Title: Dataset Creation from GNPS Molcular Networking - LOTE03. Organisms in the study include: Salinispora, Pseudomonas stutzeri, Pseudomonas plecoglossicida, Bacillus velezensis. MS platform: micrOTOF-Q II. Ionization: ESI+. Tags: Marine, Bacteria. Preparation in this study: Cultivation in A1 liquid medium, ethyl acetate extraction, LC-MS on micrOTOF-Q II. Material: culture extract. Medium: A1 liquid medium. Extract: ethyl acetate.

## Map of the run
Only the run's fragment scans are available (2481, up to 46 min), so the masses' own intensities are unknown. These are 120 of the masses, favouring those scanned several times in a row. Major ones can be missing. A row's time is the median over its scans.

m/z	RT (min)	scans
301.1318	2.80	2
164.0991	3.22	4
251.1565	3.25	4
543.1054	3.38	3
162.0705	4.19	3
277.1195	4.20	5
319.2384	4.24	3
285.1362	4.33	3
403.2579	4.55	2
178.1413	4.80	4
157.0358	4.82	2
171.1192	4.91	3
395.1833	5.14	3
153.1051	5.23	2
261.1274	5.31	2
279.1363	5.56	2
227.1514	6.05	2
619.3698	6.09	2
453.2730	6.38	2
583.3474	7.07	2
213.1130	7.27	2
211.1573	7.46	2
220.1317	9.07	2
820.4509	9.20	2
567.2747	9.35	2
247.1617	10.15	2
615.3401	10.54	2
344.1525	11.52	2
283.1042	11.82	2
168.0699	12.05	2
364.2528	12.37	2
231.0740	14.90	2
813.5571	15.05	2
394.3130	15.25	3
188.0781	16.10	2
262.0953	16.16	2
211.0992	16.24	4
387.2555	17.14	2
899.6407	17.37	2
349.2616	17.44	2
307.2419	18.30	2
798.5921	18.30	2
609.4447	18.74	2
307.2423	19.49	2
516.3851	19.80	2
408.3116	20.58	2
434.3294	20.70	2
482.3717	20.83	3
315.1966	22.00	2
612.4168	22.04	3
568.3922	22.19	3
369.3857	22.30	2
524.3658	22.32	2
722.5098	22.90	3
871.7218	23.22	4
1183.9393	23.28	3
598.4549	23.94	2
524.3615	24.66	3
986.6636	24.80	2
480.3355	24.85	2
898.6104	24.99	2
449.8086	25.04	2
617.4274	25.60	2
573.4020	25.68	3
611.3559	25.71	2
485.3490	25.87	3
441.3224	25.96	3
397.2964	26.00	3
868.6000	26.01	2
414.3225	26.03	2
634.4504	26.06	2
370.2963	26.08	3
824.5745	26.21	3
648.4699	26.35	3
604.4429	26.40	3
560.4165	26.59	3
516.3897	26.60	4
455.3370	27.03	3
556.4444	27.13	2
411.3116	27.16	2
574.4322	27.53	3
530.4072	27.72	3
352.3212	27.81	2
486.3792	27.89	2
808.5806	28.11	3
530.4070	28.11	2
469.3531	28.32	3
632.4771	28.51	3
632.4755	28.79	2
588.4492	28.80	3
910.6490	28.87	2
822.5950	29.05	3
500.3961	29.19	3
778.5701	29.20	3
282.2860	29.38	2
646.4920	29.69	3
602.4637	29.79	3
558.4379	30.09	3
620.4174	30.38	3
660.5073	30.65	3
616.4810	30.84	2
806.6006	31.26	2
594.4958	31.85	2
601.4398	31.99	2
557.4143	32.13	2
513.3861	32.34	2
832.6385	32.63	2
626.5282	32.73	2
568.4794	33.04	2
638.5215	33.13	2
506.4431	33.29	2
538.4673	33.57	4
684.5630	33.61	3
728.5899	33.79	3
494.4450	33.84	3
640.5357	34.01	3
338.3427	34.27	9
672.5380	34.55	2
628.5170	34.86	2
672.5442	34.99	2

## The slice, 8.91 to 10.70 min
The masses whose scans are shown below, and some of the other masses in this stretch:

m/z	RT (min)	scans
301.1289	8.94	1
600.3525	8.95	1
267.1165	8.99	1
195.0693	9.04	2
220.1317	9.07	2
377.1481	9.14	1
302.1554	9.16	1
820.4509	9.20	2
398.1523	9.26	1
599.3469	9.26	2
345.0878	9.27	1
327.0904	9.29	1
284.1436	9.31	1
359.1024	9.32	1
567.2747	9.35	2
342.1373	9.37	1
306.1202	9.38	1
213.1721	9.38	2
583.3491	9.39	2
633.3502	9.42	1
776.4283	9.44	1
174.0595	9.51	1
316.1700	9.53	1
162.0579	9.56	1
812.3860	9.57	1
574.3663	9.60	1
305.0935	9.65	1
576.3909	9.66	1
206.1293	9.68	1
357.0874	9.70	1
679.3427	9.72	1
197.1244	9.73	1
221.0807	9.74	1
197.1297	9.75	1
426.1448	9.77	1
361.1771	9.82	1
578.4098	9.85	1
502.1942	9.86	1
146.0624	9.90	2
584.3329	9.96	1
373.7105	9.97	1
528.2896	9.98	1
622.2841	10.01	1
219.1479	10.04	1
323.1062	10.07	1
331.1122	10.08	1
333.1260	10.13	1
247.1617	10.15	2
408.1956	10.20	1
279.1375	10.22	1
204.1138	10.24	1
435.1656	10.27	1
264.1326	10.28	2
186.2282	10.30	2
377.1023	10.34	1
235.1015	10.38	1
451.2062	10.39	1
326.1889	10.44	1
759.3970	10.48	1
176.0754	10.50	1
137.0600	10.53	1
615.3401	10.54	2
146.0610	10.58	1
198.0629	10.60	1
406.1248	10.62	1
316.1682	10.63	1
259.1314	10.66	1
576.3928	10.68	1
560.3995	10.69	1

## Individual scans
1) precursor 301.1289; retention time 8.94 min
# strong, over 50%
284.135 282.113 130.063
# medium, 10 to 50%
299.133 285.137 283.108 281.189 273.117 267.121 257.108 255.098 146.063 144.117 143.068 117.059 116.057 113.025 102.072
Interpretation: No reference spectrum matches. Formula: undetermined. Fragments with one fitting formula: 113.025 C5H5O3+.

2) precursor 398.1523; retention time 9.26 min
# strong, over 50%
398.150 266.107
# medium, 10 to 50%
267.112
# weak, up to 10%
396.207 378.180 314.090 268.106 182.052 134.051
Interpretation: C16H24N5O5S+; most likely C16H23N5O5S as [M+H]+. No structure assigned. Confidence 0.82. Class: Purine nucleosides.
Structure candidates for C16H23N5O5S [M+H]+, most likely first:
- 2-Methylthioribosyl-trans-zeatin, CSc1nc(NCC=C(C)CO)c2ncn(C3OC(CO)C(O)C3O)c2n1, p=0.15
- CSc1nc(NC(O)C=C(C)C)c2ncn(C3OC(CO)C(O)C3O)c2n1, p=0.11
- none of these, p=0.74
Fragment ions:
- 398.150 C16H24N5O5S+ precursor
- 266.107 C11H16N5OS+

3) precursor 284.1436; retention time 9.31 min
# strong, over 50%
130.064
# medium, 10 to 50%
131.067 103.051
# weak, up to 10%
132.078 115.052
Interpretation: [M+H]+ of C16H17N3O2; a weak lead is cyclo(L-Trp-L-Pro), O=C1NC(Cc2c[nH]c3ccccc23)C(=O)N2CCCC12 or something close to it. Confidence 0.54.
Structure candidates for C16H17N3O2 [M+H]+, most likely first:
- cyclo(L-Trp-L-Pro), O=C1NC(Cc2c[nH]c3ccccc23)C(=O)N2CCCC12, p=0.40
- none of these, p=0.60
Fragment ions:
- 132.078 C4H10N3O2+
- 130.064 C9H8N+
- 115.052 C4H7N2O2+
- 103.051 C3H7N2O2+

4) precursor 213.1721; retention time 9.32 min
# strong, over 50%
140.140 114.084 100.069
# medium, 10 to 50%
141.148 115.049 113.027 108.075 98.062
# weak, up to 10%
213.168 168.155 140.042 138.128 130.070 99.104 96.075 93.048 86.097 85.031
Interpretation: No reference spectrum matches. Formula: undetermined. Fragments with one fitting formula: 86.097 C5H12N+.

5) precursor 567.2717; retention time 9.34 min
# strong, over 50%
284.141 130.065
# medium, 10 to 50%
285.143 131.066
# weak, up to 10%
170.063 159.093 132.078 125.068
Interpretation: The ion is C32H35N6O4+. Confidence 1.00.
Fragment ions:
- 130.065 C9H8N+

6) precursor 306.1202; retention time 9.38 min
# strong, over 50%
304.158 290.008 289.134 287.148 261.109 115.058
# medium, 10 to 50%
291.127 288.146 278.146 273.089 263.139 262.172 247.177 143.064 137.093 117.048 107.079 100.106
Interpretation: Tentative composition C16H17N3NaO2+. Another ion of the same compound would help confirm this. Much of the strong signal is not assigned to this ion.

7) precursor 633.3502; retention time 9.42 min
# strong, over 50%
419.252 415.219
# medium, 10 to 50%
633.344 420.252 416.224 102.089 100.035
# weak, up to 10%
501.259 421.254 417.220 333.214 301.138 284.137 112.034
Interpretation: Tentative composition C27H49N6O11+. Confidence 0.58.
Structure candidates for C27H48N6O11 [M+H]+, most likely first:
- CC(=O)NCCCN(O)C(=O)CCC(=O)NCCCCCN(O)C(=O)CCC(=O)NCCCCCN(O)C(=O)CCC(=O)O (in silico), p=0.11
- CC(=O)N(O)CCCNC(=O)CCC(=O)N(O)CCCCCNC(=O)CCC(=O)N(O)CCCCCNC(=O)CCC(=O)O (in silico), p=0.04
- none of these, p=0.85
Fragment ions:
- 633.344 C27H49N6O11+ precursor
- 420.252 C22H34N3O5+

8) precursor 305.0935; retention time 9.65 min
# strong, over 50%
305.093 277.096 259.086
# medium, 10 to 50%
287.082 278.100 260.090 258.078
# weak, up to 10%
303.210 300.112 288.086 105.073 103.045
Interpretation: C18H13N2O3+; most likely C18H12N2O3 as [M+H]+. No structure assigned. Confidence 0.95.
Structure candidates for C18H12N2O3 [M+H]+, most likely first:
- O=C(O)c1cc2c([nH]c3ccccc32)c(-c2ccc(O)cc2)n1, p=0.47
- O=C(O)c1cc2c([nH]c3ccccc32)c(-c2cccc(O)c2)n1, p=0.13
- 6-phenoxy-9H-pyrido[3,4-b]indole-3-carboxylic acid, O=C(O)c1cc2c(cn1)[nH]c1ccc(Oc3ccccc3)cc12, p=0.05
- none of these, p=0.35
Fragment ions:
- 305.093 C18H13N2O3+ precursor
- 287.082 C18H11N2O2+ (H2O lost)
- 277.096 C17H13N2O2+ (CO lost)
- 259.086 C17H11N2O+ (CH2O2 lost)

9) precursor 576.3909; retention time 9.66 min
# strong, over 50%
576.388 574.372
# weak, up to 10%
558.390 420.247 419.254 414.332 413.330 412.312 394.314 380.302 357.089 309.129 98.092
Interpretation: The ion is C33H54NO7+.

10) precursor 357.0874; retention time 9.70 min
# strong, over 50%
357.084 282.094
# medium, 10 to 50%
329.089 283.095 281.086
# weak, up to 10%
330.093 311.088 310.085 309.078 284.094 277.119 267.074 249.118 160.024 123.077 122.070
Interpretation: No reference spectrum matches. Tentative formulas, best first: C13H17N4O6S+, score 0.16. Neutral losses: CO to 329.089.

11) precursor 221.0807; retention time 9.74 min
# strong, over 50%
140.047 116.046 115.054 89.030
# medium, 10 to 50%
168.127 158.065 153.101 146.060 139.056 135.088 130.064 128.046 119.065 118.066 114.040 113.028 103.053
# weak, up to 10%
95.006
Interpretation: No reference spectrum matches. Tentative formulas, best first: C12H13O4+, score 0.84. Under C12H13O4+: assigned ions: 139.056 C11H7+, 115.054 C9H7+, 103.053 C8H7+.

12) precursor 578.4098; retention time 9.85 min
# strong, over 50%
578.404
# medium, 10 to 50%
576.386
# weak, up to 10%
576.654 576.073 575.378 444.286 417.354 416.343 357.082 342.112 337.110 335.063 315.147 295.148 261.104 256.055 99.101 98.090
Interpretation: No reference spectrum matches. Tentative formulas, best first: C33H56NO7+, score 0.19.

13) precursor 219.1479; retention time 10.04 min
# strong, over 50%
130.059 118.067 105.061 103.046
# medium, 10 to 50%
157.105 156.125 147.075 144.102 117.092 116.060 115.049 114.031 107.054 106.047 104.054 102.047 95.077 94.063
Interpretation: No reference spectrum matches. Formula: undetermined.

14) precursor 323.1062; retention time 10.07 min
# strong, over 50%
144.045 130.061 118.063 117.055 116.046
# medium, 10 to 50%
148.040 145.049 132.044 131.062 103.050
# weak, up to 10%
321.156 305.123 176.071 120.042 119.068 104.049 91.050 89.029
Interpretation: Tentative composition C18H15N2O4+. Confidence 0.81.
Fragment ions:
- 148.040 C8H6NO2+
- 144.045 C9H6NO+
- 132.044 C8H6NO+
- 104.049 C7H6N+
- 103.050 C3H7N2O2+
- 91.050 C2H7N2O2+

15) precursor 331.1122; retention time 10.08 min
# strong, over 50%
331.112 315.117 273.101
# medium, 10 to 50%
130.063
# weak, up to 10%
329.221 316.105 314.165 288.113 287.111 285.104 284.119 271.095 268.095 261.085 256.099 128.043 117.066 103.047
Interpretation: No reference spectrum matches. Tentative formulas, best first: C17H16FN2O4+, score 0.14.

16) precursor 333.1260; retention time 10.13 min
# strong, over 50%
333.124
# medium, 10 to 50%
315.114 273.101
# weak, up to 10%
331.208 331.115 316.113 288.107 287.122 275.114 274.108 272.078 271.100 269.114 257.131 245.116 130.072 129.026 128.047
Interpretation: C20H17N2O3+; most likely C20H16N2O3 as [M+H]+. No structure assigned. Confidence 0.90.
Fragment ions:
- 333.124 C20H17N2O3+ precursor
- 315.114 C20H15N2O2+ (H2O lost)
- 273.101 C18H13N2O+ (C2H4O2 lost)

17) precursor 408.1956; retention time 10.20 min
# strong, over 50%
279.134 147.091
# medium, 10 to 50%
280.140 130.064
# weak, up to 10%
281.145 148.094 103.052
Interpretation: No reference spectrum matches. Tentative formulas, best first: C20H30N3O4S+, score 0.11.

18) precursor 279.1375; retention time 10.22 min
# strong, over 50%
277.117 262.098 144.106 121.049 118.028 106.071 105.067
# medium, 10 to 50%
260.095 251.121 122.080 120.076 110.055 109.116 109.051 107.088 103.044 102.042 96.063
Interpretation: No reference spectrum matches. Formula: undetermined. Fragments with one fitting formula: 122.080 C4H12NO3+.

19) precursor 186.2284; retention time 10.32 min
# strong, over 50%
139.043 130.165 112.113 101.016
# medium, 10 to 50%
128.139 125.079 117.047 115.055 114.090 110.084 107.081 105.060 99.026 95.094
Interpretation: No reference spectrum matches. Formula: undetermined. Neutral losses: C4H8 to 130.165.

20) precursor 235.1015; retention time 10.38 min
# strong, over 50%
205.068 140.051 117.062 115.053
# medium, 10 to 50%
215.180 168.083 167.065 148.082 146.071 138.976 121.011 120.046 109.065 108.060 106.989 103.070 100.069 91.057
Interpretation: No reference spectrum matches. Tentative formulas, best first: C11H15N4S+, score 0.49.

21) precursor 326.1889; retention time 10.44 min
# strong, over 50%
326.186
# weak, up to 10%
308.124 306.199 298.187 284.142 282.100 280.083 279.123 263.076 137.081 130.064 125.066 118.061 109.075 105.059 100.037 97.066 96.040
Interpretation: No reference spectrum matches. Formula: undetermined. Neutral losses: C3H6 to 284.142.

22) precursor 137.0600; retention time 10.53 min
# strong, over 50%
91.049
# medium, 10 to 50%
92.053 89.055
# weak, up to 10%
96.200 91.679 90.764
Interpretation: Tentative composition C8H9O2+. Much of the strong signal is not assigned to this ion.

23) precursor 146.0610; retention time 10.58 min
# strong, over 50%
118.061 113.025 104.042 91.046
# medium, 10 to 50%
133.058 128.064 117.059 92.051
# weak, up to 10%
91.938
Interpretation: Tentative composition C9H8NO+. Much of the strong signal is not assigned to this ion.

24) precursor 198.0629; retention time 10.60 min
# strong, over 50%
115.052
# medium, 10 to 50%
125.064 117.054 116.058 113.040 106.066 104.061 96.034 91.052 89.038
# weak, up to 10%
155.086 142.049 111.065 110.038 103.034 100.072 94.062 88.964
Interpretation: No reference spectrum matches. Formula: undetermined. Fragments with one fitting formula: 117.054 C5H9O3+.

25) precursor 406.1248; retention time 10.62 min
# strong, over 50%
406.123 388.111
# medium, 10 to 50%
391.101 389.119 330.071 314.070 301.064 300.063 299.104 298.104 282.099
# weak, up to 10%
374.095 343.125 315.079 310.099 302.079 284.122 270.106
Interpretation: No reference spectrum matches. Tentative formulas, best first: C22H20N3O3S+, score 0.26. Neutral losses: H2O to 388.111, CH4O to 374.095.

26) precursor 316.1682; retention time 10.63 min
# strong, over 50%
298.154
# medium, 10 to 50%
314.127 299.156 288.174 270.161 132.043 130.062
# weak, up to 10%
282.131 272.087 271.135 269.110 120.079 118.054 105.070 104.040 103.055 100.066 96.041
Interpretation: Tentative composition C17H22N3O3+. Confidence 0.68.
Fragment ions:
- 298.154 C17H20N3O2+ (H2O lost)
- 288.174 C16H22N3O2+ (CO lost)
- 270.161 C16H20N3O+ (CH2O2 lost)
- 132.043 C8H6NO+
- 130.062 C4H8N3O2+
- 105.070 C8H9+
- 103.055 C8H7+

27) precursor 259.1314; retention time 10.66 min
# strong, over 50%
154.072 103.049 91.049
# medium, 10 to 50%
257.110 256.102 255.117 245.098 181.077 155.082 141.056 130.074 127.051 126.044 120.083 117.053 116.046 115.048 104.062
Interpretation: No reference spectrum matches. Formula: undetermined. Fragments with one fitting formula: 117.053 C5H9O3+.

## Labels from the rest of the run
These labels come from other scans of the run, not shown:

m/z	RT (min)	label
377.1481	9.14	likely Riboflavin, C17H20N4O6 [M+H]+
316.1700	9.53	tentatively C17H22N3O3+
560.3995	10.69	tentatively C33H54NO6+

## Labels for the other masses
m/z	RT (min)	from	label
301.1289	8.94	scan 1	unassigned
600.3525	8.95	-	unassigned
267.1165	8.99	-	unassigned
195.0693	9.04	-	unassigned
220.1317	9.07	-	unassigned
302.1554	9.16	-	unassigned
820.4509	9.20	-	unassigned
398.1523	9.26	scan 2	probably C16H23N5O5S [M+H]+
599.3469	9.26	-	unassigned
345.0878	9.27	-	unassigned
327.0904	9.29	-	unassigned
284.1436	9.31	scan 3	tentatively cyclo(L-Trp-L-Pro) or an isomer, C16H17N3O2 [M+H]+
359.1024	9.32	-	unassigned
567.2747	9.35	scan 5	C32H35N6O4+
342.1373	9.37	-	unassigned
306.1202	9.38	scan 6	tentatively C16H17N3NaO2+ (the spectrum may be mixed)
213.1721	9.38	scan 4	unassigned
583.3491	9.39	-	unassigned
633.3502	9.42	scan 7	tentatively C27H49N6O11+
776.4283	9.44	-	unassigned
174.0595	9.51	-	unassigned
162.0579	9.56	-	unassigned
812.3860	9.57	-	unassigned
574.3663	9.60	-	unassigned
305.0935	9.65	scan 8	probably C18H12N2O3 [M+H]+
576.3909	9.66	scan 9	probably C33H54NO7+
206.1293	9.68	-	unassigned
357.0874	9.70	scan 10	unassigned
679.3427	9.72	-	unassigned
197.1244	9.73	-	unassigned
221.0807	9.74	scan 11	unassigned
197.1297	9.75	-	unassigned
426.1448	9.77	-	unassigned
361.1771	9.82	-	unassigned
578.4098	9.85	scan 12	unassigned
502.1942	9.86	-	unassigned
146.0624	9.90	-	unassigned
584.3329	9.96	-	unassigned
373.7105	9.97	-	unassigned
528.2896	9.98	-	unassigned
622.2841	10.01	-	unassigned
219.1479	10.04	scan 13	unassigned
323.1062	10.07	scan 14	tentatively C18H15N2O4+
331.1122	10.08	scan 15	unassigned
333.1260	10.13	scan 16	probably C20H16N2O3 [M+H]+
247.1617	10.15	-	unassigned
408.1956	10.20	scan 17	unassigned
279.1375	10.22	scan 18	unassigned
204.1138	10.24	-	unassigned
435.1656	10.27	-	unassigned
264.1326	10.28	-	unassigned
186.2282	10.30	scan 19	unassigned
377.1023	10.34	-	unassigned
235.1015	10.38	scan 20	unassigned
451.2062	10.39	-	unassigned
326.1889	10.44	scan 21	unassigned
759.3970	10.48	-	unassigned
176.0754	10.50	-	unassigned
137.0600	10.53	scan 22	tentatively C8H9O2+ (the spectrum may be mixed)
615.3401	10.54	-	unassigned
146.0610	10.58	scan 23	tentatively C9H8NO+ (the spectrum may be mixed)
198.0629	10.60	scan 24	unassigned
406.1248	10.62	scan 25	unassigned
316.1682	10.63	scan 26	tentatively C17H22N3O3+
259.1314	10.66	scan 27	unassigned
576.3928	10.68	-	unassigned